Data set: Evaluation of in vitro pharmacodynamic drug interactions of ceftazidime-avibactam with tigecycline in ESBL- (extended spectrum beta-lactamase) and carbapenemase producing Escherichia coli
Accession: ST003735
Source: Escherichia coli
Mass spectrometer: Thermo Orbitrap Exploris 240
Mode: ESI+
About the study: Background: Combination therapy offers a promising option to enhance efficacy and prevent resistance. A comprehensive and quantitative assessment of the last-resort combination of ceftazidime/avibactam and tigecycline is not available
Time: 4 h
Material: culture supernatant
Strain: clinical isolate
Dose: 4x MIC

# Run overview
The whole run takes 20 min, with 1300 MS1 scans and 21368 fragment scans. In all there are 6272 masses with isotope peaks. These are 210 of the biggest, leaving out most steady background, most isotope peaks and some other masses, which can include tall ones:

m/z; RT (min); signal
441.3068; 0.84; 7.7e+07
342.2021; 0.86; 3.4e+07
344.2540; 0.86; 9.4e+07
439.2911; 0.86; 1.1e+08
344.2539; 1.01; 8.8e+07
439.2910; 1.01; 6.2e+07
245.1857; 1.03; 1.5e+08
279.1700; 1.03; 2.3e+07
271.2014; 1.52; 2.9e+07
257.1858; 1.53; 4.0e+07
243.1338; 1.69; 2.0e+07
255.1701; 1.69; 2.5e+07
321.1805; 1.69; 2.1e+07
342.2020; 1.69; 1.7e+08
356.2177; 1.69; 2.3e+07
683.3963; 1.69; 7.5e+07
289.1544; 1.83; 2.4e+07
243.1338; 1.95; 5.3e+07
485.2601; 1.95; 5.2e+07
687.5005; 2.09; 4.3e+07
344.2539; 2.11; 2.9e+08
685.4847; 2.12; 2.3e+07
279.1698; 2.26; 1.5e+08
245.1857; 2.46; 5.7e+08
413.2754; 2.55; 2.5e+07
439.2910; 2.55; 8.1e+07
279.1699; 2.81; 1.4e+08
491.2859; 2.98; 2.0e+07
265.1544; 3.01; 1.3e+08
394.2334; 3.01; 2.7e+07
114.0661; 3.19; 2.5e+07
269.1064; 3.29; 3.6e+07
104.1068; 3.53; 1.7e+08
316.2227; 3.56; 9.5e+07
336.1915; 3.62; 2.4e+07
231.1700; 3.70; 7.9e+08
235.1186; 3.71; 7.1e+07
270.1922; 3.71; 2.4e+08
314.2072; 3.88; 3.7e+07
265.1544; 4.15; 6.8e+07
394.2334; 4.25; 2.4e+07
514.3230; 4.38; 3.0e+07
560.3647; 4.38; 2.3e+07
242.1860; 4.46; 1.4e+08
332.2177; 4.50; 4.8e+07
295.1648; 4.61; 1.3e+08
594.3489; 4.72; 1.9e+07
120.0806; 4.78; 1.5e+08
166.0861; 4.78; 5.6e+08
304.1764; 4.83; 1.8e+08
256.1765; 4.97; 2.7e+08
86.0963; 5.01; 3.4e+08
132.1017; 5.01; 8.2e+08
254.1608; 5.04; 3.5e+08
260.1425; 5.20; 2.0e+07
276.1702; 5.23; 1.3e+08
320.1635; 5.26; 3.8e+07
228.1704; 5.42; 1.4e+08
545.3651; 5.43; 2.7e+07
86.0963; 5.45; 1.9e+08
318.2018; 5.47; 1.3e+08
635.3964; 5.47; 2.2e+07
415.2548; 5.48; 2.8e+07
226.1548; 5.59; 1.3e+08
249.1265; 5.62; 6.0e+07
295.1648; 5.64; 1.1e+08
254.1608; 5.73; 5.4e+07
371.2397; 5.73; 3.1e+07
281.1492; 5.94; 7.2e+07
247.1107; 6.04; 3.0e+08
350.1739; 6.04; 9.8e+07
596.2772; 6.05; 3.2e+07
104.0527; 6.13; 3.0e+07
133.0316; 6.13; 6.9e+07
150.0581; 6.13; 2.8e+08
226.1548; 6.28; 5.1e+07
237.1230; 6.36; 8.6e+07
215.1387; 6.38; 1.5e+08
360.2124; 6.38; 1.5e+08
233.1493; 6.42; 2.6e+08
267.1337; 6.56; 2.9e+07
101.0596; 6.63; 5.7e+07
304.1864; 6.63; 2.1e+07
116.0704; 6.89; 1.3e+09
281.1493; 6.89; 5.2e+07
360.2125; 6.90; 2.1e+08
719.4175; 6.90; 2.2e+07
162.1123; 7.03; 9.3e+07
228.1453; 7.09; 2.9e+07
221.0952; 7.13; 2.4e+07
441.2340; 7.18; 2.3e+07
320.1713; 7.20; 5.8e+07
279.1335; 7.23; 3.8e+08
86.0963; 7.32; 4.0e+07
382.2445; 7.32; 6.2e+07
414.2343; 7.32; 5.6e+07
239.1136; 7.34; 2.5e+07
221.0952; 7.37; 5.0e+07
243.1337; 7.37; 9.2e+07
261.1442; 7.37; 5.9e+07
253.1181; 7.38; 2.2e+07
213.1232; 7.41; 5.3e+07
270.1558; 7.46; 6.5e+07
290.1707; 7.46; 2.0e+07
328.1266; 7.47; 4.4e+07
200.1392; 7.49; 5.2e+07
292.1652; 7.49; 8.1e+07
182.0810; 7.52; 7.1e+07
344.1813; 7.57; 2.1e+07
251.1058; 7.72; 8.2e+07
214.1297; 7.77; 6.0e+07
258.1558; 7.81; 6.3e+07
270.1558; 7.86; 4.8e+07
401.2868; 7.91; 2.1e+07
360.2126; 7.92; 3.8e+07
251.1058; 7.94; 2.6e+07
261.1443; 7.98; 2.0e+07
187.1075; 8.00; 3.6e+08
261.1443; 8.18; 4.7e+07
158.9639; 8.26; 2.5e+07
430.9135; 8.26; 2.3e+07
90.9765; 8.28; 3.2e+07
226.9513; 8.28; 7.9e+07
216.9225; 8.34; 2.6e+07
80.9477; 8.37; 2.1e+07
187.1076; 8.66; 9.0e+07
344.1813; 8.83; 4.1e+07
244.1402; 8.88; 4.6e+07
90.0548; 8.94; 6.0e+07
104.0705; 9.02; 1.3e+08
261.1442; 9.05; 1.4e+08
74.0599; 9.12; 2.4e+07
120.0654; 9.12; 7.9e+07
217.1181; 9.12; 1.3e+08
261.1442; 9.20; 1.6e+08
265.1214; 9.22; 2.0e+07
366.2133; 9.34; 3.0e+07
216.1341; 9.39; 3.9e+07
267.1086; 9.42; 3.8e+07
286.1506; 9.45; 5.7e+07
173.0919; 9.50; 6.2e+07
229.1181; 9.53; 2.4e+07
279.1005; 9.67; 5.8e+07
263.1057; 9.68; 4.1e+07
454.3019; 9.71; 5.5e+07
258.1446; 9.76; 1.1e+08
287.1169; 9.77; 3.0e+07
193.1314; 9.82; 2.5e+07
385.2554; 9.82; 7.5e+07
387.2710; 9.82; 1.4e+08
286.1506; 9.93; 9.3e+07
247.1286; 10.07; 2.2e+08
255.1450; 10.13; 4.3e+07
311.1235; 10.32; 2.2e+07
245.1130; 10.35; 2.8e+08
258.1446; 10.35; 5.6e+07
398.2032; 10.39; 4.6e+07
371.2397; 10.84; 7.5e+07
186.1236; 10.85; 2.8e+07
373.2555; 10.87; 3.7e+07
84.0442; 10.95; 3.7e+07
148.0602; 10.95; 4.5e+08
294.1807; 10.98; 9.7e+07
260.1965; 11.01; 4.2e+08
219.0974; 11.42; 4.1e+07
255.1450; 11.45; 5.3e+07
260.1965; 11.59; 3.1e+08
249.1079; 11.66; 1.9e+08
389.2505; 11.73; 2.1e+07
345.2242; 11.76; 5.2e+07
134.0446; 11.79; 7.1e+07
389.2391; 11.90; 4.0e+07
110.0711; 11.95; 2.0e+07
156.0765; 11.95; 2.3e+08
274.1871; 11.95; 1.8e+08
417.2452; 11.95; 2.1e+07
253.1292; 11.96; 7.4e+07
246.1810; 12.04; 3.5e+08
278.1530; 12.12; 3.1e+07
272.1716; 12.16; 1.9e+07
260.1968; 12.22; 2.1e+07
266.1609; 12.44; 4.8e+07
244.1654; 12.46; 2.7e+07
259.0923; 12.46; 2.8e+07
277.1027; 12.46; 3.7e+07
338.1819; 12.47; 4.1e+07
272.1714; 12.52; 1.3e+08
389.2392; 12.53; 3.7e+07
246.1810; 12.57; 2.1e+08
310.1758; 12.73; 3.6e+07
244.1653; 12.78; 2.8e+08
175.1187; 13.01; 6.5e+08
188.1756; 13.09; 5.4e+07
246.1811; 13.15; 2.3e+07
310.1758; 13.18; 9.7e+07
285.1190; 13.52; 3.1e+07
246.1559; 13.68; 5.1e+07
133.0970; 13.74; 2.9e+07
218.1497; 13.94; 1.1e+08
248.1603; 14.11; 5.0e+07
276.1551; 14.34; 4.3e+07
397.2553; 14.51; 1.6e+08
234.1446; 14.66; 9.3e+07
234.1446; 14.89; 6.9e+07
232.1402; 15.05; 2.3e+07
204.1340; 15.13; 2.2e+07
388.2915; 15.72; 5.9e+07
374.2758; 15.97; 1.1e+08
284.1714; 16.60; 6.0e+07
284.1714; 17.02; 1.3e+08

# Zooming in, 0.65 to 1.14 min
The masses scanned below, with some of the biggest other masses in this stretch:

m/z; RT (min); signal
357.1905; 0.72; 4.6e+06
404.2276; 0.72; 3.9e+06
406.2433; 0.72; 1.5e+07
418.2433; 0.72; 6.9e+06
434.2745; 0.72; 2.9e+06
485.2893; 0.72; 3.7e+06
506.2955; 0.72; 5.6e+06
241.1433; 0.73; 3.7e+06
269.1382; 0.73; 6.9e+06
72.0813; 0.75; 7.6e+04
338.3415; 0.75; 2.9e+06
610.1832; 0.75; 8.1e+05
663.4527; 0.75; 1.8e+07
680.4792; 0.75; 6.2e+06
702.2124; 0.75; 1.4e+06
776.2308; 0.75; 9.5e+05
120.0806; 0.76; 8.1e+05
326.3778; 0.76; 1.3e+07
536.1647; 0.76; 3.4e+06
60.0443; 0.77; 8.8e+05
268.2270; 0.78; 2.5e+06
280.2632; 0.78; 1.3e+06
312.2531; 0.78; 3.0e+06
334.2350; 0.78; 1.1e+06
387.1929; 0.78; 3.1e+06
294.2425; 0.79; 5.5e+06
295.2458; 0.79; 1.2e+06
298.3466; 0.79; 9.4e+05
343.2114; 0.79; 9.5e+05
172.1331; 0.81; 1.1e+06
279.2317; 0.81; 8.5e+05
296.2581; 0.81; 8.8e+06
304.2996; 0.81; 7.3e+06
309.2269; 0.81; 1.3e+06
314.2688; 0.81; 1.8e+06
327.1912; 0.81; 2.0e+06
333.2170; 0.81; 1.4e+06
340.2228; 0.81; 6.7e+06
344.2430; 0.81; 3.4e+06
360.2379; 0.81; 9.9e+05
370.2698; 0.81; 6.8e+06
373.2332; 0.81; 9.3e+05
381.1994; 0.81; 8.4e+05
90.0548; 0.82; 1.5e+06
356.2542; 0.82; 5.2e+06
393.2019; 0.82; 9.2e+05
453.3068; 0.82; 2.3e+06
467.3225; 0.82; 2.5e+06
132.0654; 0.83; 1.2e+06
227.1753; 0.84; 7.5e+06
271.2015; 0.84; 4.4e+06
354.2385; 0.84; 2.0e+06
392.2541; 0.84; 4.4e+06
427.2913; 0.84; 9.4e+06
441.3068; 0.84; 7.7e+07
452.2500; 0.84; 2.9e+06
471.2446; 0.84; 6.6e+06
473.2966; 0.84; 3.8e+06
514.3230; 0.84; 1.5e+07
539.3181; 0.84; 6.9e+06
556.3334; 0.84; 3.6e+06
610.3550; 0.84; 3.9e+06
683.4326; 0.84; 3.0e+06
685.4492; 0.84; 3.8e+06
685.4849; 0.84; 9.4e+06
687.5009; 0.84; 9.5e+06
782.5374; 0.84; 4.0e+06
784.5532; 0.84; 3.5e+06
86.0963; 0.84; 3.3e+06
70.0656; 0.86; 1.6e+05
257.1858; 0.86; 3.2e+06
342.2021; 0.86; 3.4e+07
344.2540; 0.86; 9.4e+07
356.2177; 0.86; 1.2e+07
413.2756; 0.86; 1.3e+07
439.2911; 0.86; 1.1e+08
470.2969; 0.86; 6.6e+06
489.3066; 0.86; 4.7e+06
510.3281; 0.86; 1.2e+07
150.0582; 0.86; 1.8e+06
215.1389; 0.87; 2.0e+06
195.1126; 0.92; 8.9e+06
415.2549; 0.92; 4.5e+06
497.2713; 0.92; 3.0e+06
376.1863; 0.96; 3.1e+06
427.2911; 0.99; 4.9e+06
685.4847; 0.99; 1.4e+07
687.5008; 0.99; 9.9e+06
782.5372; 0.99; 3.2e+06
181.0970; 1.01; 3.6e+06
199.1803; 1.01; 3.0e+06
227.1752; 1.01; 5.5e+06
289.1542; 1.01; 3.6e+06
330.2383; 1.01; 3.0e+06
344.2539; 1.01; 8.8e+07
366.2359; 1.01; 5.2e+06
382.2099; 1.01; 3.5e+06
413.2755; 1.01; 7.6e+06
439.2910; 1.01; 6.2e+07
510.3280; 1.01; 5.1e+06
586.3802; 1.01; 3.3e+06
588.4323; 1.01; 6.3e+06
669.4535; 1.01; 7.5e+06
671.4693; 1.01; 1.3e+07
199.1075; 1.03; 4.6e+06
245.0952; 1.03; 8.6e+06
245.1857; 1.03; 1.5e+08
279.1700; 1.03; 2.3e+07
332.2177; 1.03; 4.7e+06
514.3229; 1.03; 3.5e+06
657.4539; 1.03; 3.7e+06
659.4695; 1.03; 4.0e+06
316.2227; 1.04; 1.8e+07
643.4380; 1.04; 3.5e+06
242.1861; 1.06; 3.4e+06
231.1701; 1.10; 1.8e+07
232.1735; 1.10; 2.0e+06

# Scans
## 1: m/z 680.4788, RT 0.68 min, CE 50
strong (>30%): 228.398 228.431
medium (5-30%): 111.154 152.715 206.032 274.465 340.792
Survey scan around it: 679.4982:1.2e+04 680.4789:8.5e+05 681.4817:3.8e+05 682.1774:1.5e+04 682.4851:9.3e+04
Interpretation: Best ion formula, uncertain: C42H67NO4P+. A better scan would help confirm this. Much of the strong signal is not assigned to this ion.

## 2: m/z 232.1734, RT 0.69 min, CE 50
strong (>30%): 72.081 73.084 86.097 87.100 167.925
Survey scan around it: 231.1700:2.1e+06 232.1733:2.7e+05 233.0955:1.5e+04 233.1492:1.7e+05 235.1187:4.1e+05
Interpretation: The ion is C11H23N2O3+. The selected precursor is its M+1 isotope peak.

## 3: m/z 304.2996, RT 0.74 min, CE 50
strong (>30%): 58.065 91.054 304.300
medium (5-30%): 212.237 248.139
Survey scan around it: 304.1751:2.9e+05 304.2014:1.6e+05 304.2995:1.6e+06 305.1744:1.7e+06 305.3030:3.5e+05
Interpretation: The ion is C21H38N+. Class: Benzene and substituted derivatives.
Peak formulas, by exact mass:
  58.065 C3H8N+
  91.054 C7H7+
  212.237 C14H30N+
  304.300 C21H38N+ precursor

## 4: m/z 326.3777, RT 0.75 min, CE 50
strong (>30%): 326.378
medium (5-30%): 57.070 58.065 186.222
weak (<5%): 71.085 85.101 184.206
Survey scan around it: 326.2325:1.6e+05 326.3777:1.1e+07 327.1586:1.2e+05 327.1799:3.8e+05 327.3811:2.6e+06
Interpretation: Didecyl-dimethylammonium, CCCCCCCCCC[N+](C)(C)CCCCCCCCCC or a close isomer (C22H48N, [M]+). Class: Organonitrogen compounds.
Peak formulas, by exact mass:
  57.070 C4H9+
  58.065 C3H8N+
  71.085 C5H11+
  85.101 C6H13+
  184.206 C12H26N+
  186.222 C12H28N+
  326.378 C22H48N+ precursor

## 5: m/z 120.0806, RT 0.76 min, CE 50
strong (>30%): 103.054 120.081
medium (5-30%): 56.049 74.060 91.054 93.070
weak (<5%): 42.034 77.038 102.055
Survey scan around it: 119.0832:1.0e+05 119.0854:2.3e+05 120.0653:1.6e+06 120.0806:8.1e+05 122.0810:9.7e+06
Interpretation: The ion is C8H10N+. Possibly formed in the source.
Peak formulas, by exact mass:
  56.049 C3H6N+
  77.038 C6H5+
  91.054 C7H7+
  93.070 C7H9+
  103.054 C8H7+
  120.081 C8H10N+ precursor

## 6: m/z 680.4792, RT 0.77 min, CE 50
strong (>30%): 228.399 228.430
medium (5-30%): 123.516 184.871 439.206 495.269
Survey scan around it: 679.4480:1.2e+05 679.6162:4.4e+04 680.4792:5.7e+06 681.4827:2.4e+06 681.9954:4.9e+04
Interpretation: The ion is C42H67NO4P+. Another ion of the same compound would help confirm this. Much of the strong signal is not assigned to this ion.

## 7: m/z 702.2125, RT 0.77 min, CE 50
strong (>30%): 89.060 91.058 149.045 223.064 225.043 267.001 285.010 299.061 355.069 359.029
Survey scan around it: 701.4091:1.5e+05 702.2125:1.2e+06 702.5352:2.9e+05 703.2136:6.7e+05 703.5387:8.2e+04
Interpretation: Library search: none. No formula scored well. Fragments with one fitting formula: 149.045 C6H5N4O+, 89.060 C4H9O2+. Possible markers: 89.060 (polyethylene glycol unit).

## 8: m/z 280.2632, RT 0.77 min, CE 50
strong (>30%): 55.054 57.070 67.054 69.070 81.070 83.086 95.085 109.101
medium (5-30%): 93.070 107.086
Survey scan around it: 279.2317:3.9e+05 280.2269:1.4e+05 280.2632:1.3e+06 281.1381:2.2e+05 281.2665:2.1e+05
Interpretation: Tentatively the lipid FA 18:2 amide (C18H33NO, [M+H]+).
Peak formulas, by exact mass:
  55.054 C4H7+
  57.070 C4H9+
  67.054 C5H7+
  69.070 C5H9+
  81.070 C6H9+
  83.086 C6H11+
  93.070 C7H9+
  95.085 C7H11+
  107.086 C8H11+
  109.101 C8H13+

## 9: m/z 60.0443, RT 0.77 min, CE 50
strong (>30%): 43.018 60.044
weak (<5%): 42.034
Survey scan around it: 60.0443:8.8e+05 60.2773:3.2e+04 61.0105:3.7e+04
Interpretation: The ion is C2H6NO+. Class: Carboximidic acids and derivatives.
Peak formulas, by exact mass:
  42.034 C2H4N+
  43.018 C2H3O+
  60.044 C2H6NO+ precursor

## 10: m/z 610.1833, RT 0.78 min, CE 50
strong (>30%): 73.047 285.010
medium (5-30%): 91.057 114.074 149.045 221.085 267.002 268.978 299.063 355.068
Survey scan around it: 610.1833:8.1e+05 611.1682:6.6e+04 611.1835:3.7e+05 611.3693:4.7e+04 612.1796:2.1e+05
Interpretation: Likely siloxane background ion.

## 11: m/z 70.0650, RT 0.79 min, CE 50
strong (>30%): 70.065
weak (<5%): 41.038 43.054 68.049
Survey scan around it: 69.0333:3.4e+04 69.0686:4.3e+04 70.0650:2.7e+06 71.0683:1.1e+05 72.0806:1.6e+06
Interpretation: The ion is C4H8N+. Possibly formed in the source.
Peak formulas, by exact mass:
  41.038 C3H5+
  43.054 C3H7+
  70.065 C4H8N+ precursor

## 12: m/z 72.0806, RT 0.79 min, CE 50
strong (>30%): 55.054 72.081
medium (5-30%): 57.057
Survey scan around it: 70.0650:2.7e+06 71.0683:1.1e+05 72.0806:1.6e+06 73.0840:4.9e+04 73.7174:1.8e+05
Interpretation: The ion is C4H10N+. Possibly formed in the source.
Peak formulas, by exact mass:
  55.054 C4H7+
  72.081 C4H10N+ precursor

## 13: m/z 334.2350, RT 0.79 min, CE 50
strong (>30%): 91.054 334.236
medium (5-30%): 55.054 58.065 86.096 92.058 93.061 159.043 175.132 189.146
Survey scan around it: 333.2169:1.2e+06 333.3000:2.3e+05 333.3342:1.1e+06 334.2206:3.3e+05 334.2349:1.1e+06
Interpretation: The ion is C18H33NNaO3+. Another ion of the same compound would help confirm this.
Peak formulas, by exact mass:
  55.054 C4H7+
  58.065 C3H8N+
  86.096 C5H12N+
  91.054 C7H7+
  334.236 C18H33NNaO3+ precursor

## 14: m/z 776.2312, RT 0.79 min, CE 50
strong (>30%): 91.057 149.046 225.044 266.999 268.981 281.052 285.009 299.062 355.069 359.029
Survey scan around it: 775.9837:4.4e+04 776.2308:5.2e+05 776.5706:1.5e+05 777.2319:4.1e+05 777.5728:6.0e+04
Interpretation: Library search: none. No formula scored well. Fragments with one fitting formula: 149.046 C6H5N4O+.

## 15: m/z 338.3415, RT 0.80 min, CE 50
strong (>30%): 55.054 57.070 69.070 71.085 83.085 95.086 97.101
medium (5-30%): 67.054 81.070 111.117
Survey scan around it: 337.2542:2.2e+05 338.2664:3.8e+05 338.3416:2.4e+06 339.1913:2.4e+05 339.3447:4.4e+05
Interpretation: C22H43NO, seen as [M+H]+: FA 22:1 amide. Class: fatty acid amide.
Peak formulas, by exact mass:
  55.054 C4H7+
  57.070 C4H9+
  67.054 C5H7+
  69.070 C5H9+
  71.085 C5H11+
  81.070 C6H9+
  83.085 C6H11+
  95.086 C7H11+
  97.101 C7H13+
  111.117 C8H15+

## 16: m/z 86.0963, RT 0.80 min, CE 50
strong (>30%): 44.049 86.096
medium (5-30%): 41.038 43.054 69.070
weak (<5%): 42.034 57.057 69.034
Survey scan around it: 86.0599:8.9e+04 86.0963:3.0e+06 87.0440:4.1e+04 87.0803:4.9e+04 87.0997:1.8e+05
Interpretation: The ion is C5H12N+. Possibly formed in the source.
Peak formulas, by exact mass:
  41.038 C3H5+
  42.034 C2H4N+
  43.054 C3H7+
  44.049 C2H6N+
  69.070 C5H9+
  86.096 C5H12N+ precursor

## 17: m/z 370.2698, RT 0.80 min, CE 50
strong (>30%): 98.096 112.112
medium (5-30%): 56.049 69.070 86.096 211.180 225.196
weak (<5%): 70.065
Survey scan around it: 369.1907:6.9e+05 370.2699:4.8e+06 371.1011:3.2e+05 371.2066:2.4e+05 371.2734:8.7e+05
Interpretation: Ion C19H36N3O4+, likely [M+H]+ of C19H35N3O4; structure open.
Peak formulas, by exact mass:
  56.049 C3H6N+
  69.070 C5H9+
  70.065 C4H8N+
  86.096 C5H12N+
  98.096 C6H12N+
  112.112 C7H14N+
  211.180 C12H23N2O+
  225.196 C13H25N2O+

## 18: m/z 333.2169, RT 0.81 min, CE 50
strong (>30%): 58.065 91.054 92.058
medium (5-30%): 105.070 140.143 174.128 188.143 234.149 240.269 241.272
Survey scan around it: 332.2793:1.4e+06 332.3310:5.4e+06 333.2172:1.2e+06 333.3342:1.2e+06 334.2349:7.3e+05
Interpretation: Best ion formula, uncertain: C19H29N2O3+. The spectrum may be mixed.
Peak formulas, by exact mass:
  58.065 C3H8N+
  91.054 C7H7+
  105.070 C8H9+
  140.143 C9H18N+
  174.128 C12H16N+
  188.143 C13H18N+
  234.149 C14H20NO2+

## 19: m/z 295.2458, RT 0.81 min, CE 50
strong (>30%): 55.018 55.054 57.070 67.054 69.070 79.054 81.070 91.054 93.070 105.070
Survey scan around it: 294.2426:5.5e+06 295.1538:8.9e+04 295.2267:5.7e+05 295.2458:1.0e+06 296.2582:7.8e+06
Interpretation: The ion is C18H32NO2+. The selected precursor is its M+1 isotope peak.

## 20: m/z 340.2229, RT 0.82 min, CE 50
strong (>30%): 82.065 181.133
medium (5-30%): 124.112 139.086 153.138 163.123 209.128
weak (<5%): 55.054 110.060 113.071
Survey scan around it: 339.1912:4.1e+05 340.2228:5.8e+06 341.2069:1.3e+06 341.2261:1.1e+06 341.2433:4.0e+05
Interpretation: Best ion formula, uncertain: C17H30N3O4+. Class: Carboxylic acids and derivatives.
Peak formulas, by exact mass:
  82.065 C5H8N+
  124.112 C8H14N+
  139.086 C7H11N2O+
  153.138 C9H17N2+
  163.123 C10H15N2+
  181.133 C10H17N2O+
  209.128 C11H17N2O2+

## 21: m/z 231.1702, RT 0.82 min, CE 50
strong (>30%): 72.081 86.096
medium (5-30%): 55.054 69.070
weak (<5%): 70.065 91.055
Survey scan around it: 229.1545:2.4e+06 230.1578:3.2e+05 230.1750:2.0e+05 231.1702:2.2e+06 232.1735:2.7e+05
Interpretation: The ion is C11H23N2O3+. Class: Carboxylic acids and derivatives.
Peak formulas, by exact mass:
  55.054 C4H7+
  69.070 C5H9+
  72.081 C4H10N+
  86.096 C5H12N+

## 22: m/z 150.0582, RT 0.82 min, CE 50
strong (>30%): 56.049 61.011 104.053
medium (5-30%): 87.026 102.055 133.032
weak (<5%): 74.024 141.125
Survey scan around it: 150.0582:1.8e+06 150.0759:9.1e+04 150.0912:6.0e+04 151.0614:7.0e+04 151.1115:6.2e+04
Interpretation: Level 2: Methionine | C5H11NO2S | [M+H]+ | C(CSC)C(N)C(=O)O. Belongs to Organic acids and derivatives > Carboxylic acids and derivatives.
Peak formulas, by exact mass:
  56.049 C3H6N+
  61.011 C2H5S+
  74.024 C2H4NO2+
  87.026 C4H7S+
  102.055 C4H8NO2+
  104.053 C4H10NS+
  133.032 C5H9O2S+

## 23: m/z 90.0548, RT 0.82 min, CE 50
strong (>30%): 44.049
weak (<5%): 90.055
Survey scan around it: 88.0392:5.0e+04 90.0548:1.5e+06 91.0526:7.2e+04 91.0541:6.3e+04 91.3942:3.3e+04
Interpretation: Ion C3H8NO2+, likely [M+H]+ of C3H7NO2; structure open. A better scan would help confirm this.
Possible structures for C3H7NO2 [M+H]+ (probability):
  Sarcosine, CNCC(=O)O, p=33%
  other, p=67%
Peak formulas, by exact mass:
  44.049 C2H6N+
  90.055 C3H8NO2+ precursor

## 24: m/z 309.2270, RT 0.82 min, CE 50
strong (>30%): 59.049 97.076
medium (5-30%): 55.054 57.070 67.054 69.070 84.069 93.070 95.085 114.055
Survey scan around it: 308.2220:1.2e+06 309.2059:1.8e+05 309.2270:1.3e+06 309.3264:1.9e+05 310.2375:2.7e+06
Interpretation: Best ion formula, uncertain: C15H33O6+. A better scan would help confirm this.
Possible structures for C15H32O6 [M+H]+ (probability):
  PPG (5), CC(O)COC(C)COC(C)COC(C)COC(C)CO, p=4%
  7-(hydroxymethoxy)-5-(2-hydroxypropoxy)undecane-1,7-diol, CCCCC(O)(CC(CCCCO)OCC(C)O)OCO, p=4%
  2-[2-(2-hydroxypropoxy)propoxy]-7-methyloctane-1,5,7-triol, CC(O)COC(C)COC(CO)CCC(O)CC(C)(C)O, p=3%
  other, p=89%
Peak formulas, by exact mass:
  55.054 C4H7+
  57.070 C4H9+
  59.049 C3H7O+
  67.054 C5H7+
  69.070 C5H9+
  93.070 C7H9+
  95.085 C7H11+

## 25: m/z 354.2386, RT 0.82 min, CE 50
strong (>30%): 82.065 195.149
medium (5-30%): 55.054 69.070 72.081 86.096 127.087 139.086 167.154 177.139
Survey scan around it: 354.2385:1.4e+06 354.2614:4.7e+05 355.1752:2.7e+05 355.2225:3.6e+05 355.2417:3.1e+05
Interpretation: Ion C18H32N3O4+, likely [M+H]+ of C18H31N3O4; structure open. Class: Carboxylic acids and derivatives.
Peak formulas, by exact mass:
  55.054 C4H7+
  69.070 C5H9+
  72.081 C4H10N+
  82.065 C5H8N+
  86.096 C5H12N+
  127.087 C6H11N2O+
  139.086 C7H11N2O+
  167.154 C10H19N2+
  177.139 C11H17N2+
  195.149 C11H19N2O+

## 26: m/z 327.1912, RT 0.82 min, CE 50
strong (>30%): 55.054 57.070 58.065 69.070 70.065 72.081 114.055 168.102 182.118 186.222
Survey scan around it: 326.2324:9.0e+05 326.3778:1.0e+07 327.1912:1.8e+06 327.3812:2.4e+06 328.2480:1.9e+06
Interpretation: Ion C16H27N2O5+, likely [M+H]+ of C16H26N2O5; structure open. A better scan would help confirm this. The spectrum may be mixed.
Peak formulas, by exact mass:
  55.054 C4H7+
  57.070 C4H9+
  58.065 C3H8N+
  69.070 C5H9+
  70.065 C4H8N+
  72.081 C4H10N+
  114.055 C5H8NO2+
  168.102 C9H14NO2+
  182.118 C10H16NO2+

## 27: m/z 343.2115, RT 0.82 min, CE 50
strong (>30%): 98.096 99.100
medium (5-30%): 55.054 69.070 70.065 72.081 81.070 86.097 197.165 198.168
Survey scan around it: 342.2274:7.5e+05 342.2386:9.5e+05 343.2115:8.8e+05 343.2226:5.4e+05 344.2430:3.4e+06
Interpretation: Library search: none. No formula scored well. Fragments with one fitting formula: 98.096 C6H12N+, 86.097 C5H12N+, 81.070 C6H9+, 72.081 C4H10N+, 70.065 C4H8N+, 69.070 C5H9+, 55.054 C4H7+. Possible markers: 86.097 (leucine or isoleucine immonium). The spectrum may be mixed.

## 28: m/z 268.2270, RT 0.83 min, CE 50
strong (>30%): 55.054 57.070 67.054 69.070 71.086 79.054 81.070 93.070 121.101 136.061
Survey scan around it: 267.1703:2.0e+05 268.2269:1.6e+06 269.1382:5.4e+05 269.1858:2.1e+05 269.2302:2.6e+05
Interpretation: The ion is C16H30NO2+.
Peak formulas, by exact mass:
  55.054 C4H7+
  57.070 C4H9+
  67.054 C5H7+
  69.070 C5H9+
  71.086 C5H11+
  79.054 C6H7+
  81.070 C6H9+
  93.070 C7H9+
  121.101 C9H13+

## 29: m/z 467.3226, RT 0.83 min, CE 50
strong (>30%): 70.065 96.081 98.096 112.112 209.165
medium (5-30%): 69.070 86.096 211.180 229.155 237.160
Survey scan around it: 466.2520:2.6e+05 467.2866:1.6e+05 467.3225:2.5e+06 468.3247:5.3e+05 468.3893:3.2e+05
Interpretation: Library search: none. Tentative formulas, best first: C24H43N4O5+ 0.80. Top candidate: [M+H]+ of C24H42N4O5. Assuming C24H43N4O5+: fragment formulas: 237.160 C13H21N2O2+, 229.155 C11H21N2O3+, 211.180 C12H23N2O+, 209.165 C12H21N2O+, 112.112 C7H14N+, 98.096 C6H12N+, 96.081 C6H10N+, 86.096 C5H12N+, 70.065 C4H8N+, 69.070 C5H9+.

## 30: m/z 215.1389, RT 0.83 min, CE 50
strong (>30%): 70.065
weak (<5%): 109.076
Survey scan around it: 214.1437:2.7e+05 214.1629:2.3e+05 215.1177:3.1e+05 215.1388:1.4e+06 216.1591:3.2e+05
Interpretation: The ion is C10H19N2O3+. Class: Carboxylic acids and derivatives.
Peak formulas, by exact mass:
  70.065 C4H8N+

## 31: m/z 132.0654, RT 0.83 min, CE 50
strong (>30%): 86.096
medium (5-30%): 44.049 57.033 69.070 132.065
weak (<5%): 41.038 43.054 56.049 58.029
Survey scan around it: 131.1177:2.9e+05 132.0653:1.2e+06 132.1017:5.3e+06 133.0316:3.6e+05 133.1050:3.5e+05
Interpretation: The ion is C5H10NO3+. Much of the strong signal is not assigned to this ion. The spectrum may be mixed.

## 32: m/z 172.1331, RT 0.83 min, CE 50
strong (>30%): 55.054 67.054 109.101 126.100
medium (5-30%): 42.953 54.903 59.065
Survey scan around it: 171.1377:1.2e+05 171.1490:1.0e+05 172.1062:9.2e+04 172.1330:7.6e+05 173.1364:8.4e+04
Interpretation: The ion is C9H18NO2+.
Peak formulas, by exact mass:
  55.054 C4H7+
  67.054 C5H7+
  109.101 C8H13+

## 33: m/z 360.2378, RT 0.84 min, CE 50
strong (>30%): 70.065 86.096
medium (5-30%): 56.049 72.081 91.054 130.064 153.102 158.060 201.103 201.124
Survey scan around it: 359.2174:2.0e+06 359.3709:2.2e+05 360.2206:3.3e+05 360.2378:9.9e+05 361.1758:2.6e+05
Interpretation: Best ion formula, uncertain: C18H34NO6+. The call may need more than this one scan.
Peak formulas, by exact mass:
  91.054 C7H7+
  158.060 C10H8NO+

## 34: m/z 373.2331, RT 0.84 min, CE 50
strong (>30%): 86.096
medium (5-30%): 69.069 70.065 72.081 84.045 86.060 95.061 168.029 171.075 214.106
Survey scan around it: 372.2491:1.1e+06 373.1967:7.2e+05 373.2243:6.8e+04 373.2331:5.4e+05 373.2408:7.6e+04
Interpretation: Ion C18H33N2O6+, likely [M+H]+ of C18H32N2O6; structure open. Class: Carboxylic acids and derivatives. A better scan would help confirm this. The spectrum may be mixed.
Peak formulas, by exact mass:
  69.069 C5H9+
  70.065 C4H8N+
  72.081 C4H10N+
  84.045 C4H6NO+
  86.060 C4H8NO+
  86.096 C5H12N+
  95.061 C5H7N2+
  168.029 C7H6NO4+

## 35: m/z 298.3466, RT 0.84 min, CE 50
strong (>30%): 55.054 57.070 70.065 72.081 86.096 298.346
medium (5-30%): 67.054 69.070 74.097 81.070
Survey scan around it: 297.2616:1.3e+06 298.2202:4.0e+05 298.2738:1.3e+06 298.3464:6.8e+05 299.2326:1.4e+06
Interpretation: The ion is C20H44N+. The spectrum may be mixed.
Peak formulas, by exact mass:
  55.054 C4H7+
  57.070 C4H9+
  69.070 C5H9+
  298.346 C20H44N+ precursor

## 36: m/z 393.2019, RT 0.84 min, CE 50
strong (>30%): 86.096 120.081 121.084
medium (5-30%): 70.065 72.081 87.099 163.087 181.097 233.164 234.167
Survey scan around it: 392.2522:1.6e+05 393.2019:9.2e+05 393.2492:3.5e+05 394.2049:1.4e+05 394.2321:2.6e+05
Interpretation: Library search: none. No formula scored well. Fragments with one fitting formula: 120.081 C8H10N+, 86.096 C5H12N+, 72.081 C4H10N+, 70.065 C4H8N+. Possible markers: 120.081 (phenylalanine immonium), 86.096 (leucine or isoleucine immonium), 70.065 (proline immonium).

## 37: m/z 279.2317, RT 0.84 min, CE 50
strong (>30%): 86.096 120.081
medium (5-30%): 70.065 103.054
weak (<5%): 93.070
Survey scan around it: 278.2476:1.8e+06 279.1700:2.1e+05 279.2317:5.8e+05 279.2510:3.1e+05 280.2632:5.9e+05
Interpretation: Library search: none. No formula scored well. Fragments with one fitting formula: 86.096 C5H12N+, 70.065 C4H8N+. Possible markers: 86.096 (leucine or isoleucine immonium), 70.065 (proline immonium).

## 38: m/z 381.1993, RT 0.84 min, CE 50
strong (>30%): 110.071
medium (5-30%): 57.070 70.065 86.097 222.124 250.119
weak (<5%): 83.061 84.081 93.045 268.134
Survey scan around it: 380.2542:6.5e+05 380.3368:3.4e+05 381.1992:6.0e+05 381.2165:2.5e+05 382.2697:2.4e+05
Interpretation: Best ion formula, uncertain: C17H30N2NaO6+. Another ion of the same compound would help confirm this. The spectrum may be mixed.

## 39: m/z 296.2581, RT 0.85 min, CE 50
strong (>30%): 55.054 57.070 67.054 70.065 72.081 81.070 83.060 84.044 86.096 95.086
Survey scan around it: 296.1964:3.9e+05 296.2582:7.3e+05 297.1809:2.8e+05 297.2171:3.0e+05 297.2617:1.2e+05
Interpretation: The ion is C18H34NO2+.
Peak formulas, by exact mass:
  55.054 C4H7+
  57.070 C4H9+
  67.054 C5H7+
  81.070 C6H9+
  95.086 C7H11+

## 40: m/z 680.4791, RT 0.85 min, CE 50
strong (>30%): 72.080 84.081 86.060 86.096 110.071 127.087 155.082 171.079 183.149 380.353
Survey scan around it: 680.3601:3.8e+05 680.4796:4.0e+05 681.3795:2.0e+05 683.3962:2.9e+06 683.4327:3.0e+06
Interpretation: Best ion formula, uncertain: C42H67NO4P+. A better scan would help confirm this.

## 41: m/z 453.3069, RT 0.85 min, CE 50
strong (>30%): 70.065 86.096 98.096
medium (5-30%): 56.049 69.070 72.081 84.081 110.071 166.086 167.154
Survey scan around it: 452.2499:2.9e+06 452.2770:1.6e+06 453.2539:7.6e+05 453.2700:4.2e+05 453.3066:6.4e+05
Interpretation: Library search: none. Tentative formulas, best first: C23H41N4O5+ 0.77. Top candidate: [M+H]+ of C23H40N4O5. Assuming C23H41N4O5+: assigned product ions: 167.154 C10H19N2+, 166.086 C9H12NO2+, 110.071 C5H8N3+, 98.096 C6H12N+, 86.096 C5H12N+, 84.081 C5H10N+, 72.081 C4H10N+, 70.065 C4H8N+, 69.070 C5H9+, 56.049 C3H6N+. The spectrum may be mixed.

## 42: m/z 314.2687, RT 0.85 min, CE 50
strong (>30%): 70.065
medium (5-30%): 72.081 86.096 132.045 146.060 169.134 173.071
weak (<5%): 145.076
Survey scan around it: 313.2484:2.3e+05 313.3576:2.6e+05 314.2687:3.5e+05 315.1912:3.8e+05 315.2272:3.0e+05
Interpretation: The ion is C18H36NO3+.
Peak formulas, by exact mass:
  70.065 C4H8N+
  72.081 C4H10N+
  86.096 C5H12N+

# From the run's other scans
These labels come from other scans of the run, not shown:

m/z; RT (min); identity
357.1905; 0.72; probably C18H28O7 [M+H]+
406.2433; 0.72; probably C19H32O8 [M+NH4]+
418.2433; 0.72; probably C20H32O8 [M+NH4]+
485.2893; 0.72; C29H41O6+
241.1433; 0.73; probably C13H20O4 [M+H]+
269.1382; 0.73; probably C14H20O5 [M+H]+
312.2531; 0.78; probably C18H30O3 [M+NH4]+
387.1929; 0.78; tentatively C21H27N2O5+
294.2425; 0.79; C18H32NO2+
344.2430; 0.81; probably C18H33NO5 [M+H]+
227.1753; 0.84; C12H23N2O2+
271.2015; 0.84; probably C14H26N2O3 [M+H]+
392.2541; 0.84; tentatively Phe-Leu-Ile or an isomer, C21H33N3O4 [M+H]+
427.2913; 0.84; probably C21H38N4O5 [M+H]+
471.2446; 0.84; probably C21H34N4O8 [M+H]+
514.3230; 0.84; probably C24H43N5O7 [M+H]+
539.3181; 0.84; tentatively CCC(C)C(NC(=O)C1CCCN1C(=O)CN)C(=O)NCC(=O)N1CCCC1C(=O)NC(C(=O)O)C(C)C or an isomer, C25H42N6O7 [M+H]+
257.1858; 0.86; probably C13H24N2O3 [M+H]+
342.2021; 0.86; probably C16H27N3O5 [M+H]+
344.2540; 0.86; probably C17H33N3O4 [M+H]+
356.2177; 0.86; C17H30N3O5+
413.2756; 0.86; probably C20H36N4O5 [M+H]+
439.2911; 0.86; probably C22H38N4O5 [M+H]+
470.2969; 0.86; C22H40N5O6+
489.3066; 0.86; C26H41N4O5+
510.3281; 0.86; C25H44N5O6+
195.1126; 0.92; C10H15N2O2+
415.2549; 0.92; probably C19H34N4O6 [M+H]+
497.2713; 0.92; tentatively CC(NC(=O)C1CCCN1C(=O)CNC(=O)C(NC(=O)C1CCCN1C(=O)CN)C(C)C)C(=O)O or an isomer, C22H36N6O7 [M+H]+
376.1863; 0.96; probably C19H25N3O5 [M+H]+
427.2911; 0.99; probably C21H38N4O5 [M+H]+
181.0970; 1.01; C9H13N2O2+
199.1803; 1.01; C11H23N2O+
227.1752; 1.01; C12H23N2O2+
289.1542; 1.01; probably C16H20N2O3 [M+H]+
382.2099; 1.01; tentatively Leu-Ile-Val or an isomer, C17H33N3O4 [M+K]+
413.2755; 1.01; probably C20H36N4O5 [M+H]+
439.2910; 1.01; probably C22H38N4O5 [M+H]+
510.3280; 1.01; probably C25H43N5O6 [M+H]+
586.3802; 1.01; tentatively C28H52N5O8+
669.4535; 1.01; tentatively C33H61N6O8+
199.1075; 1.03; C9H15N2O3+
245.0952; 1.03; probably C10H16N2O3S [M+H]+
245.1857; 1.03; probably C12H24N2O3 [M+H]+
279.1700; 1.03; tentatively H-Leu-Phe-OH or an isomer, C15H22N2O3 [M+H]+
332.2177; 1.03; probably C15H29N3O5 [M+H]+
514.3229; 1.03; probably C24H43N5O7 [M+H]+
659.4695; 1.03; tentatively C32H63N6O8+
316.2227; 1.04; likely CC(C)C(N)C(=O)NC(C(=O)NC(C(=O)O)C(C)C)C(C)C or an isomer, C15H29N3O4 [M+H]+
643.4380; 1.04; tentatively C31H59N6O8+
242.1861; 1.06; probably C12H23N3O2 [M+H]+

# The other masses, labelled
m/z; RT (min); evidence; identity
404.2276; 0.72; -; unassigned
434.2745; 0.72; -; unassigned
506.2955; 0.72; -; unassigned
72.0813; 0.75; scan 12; C4H10N+
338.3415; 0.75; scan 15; putatively FA 22:1 amide, C22H43NO [M+H]+, usually a lab contaminant
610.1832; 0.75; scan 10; probably a siloxane background ion
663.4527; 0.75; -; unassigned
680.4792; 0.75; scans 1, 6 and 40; tentatively C42H67NO4P+ (the spectrum may be mixed)
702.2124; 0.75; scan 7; unassigned
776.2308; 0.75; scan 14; unassigned
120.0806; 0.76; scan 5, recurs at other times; C8H10N+ (perhaps background, or a peak's tail)
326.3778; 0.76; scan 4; Didecyl-dimethylammonium or an isomer, C22H48N [M]+, usually a lab contaminant
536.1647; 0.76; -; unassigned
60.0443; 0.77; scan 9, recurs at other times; C2H6NO+ (perhaps background, or a peak's tail)
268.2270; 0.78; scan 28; C16H30NO2+
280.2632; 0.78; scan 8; tentatively FA 18:2 amide, C18H33NO [M+H]+
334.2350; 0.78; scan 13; probably C18H33NNaO3+
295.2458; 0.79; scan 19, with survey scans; probably an isotope peak of 294.2425
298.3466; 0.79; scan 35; C20H44N+ (the spectrum may be mixed)
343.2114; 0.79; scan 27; unassigned
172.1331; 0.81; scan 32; C9H18NO2+
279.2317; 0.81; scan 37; unassigned
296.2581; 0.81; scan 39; C18H34NO2+
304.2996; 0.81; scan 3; C21H38N+
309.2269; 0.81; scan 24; tentatively C15H33O6+
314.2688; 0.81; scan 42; C18H36NO3+
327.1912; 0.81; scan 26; probably C16H26N2O5 [M+H]+ (the spectrum may be mixed)
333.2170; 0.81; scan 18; tentatively C19H29N2O3+ (the spectrum may be mixed)
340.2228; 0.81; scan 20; tentatively C17H30N3O4+
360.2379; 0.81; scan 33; tentatively C18H34NO6+
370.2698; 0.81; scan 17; probably C19H35N3O4 [M+H]+
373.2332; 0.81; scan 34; probably C18H32N2O6 [M+H]+ (the spectrum may be mixed)
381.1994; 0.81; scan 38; tentatively C17H30N2NaO6+ (the spectrum may be mixed)
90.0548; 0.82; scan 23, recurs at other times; probably C3H7NO2 [M+H]+ (perhaps background, or a peak's tail)
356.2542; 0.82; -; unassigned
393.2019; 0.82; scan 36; unassigned
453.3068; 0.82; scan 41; unassigned
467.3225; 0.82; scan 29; unassigned
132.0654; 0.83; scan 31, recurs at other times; probably C5H10NO3+ (the spectrum may be mixed) (perhaps background, or a peak's tail)
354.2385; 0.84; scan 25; probably C18H31N3O4 [M+H]+
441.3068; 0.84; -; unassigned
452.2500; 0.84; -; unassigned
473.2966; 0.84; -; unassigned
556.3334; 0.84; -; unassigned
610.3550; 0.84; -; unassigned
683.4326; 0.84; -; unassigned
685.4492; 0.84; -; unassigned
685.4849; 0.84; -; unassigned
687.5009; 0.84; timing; probably [2M+H]+ of the molecule that gives 344.2540 (C17H33N3O4)
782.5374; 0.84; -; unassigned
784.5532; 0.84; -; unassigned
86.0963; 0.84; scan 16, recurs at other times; C5H12N+ (perhaps background, or a peak's tail)
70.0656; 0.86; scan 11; C4H8N+
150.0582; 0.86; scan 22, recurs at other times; putatively Methionine, C5H11NO2S [M+H]+ (perhaps background, or a peak's tail)
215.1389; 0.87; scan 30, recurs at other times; C10H19N2O3+ (perhaps background, or a peak's tail)
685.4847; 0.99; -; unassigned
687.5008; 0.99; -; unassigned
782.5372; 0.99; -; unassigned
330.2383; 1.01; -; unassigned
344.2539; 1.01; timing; probably [M+H]+ of the molecule that gives 382.2099 (tentatively Leu-Ile-Val or an isomer)
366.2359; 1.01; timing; probably [M+Na]+ of the molecule that gives 382.2099 (tentatively Leu-Ile-Val or an isomer)
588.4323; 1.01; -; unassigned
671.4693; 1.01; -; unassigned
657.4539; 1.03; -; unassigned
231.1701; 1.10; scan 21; C11H23N2O3+
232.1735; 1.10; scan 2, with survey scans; probably an isotope peak of 231.1701

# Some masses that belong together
- At 0.86 min, 2 masses probably come from one molecule, C17H33N3O4: 344.2540 [M+H]+ and 687.5009 [2M+H]+.
- At 1.01 min, 3 masses probably come from one molecule, tentatively Leu-Ile-Val or an isomer (C17H33N3O4): 382.2099 [M+K]+, 344.2539 [M+H]+ and 366.2359 [M+Na]+.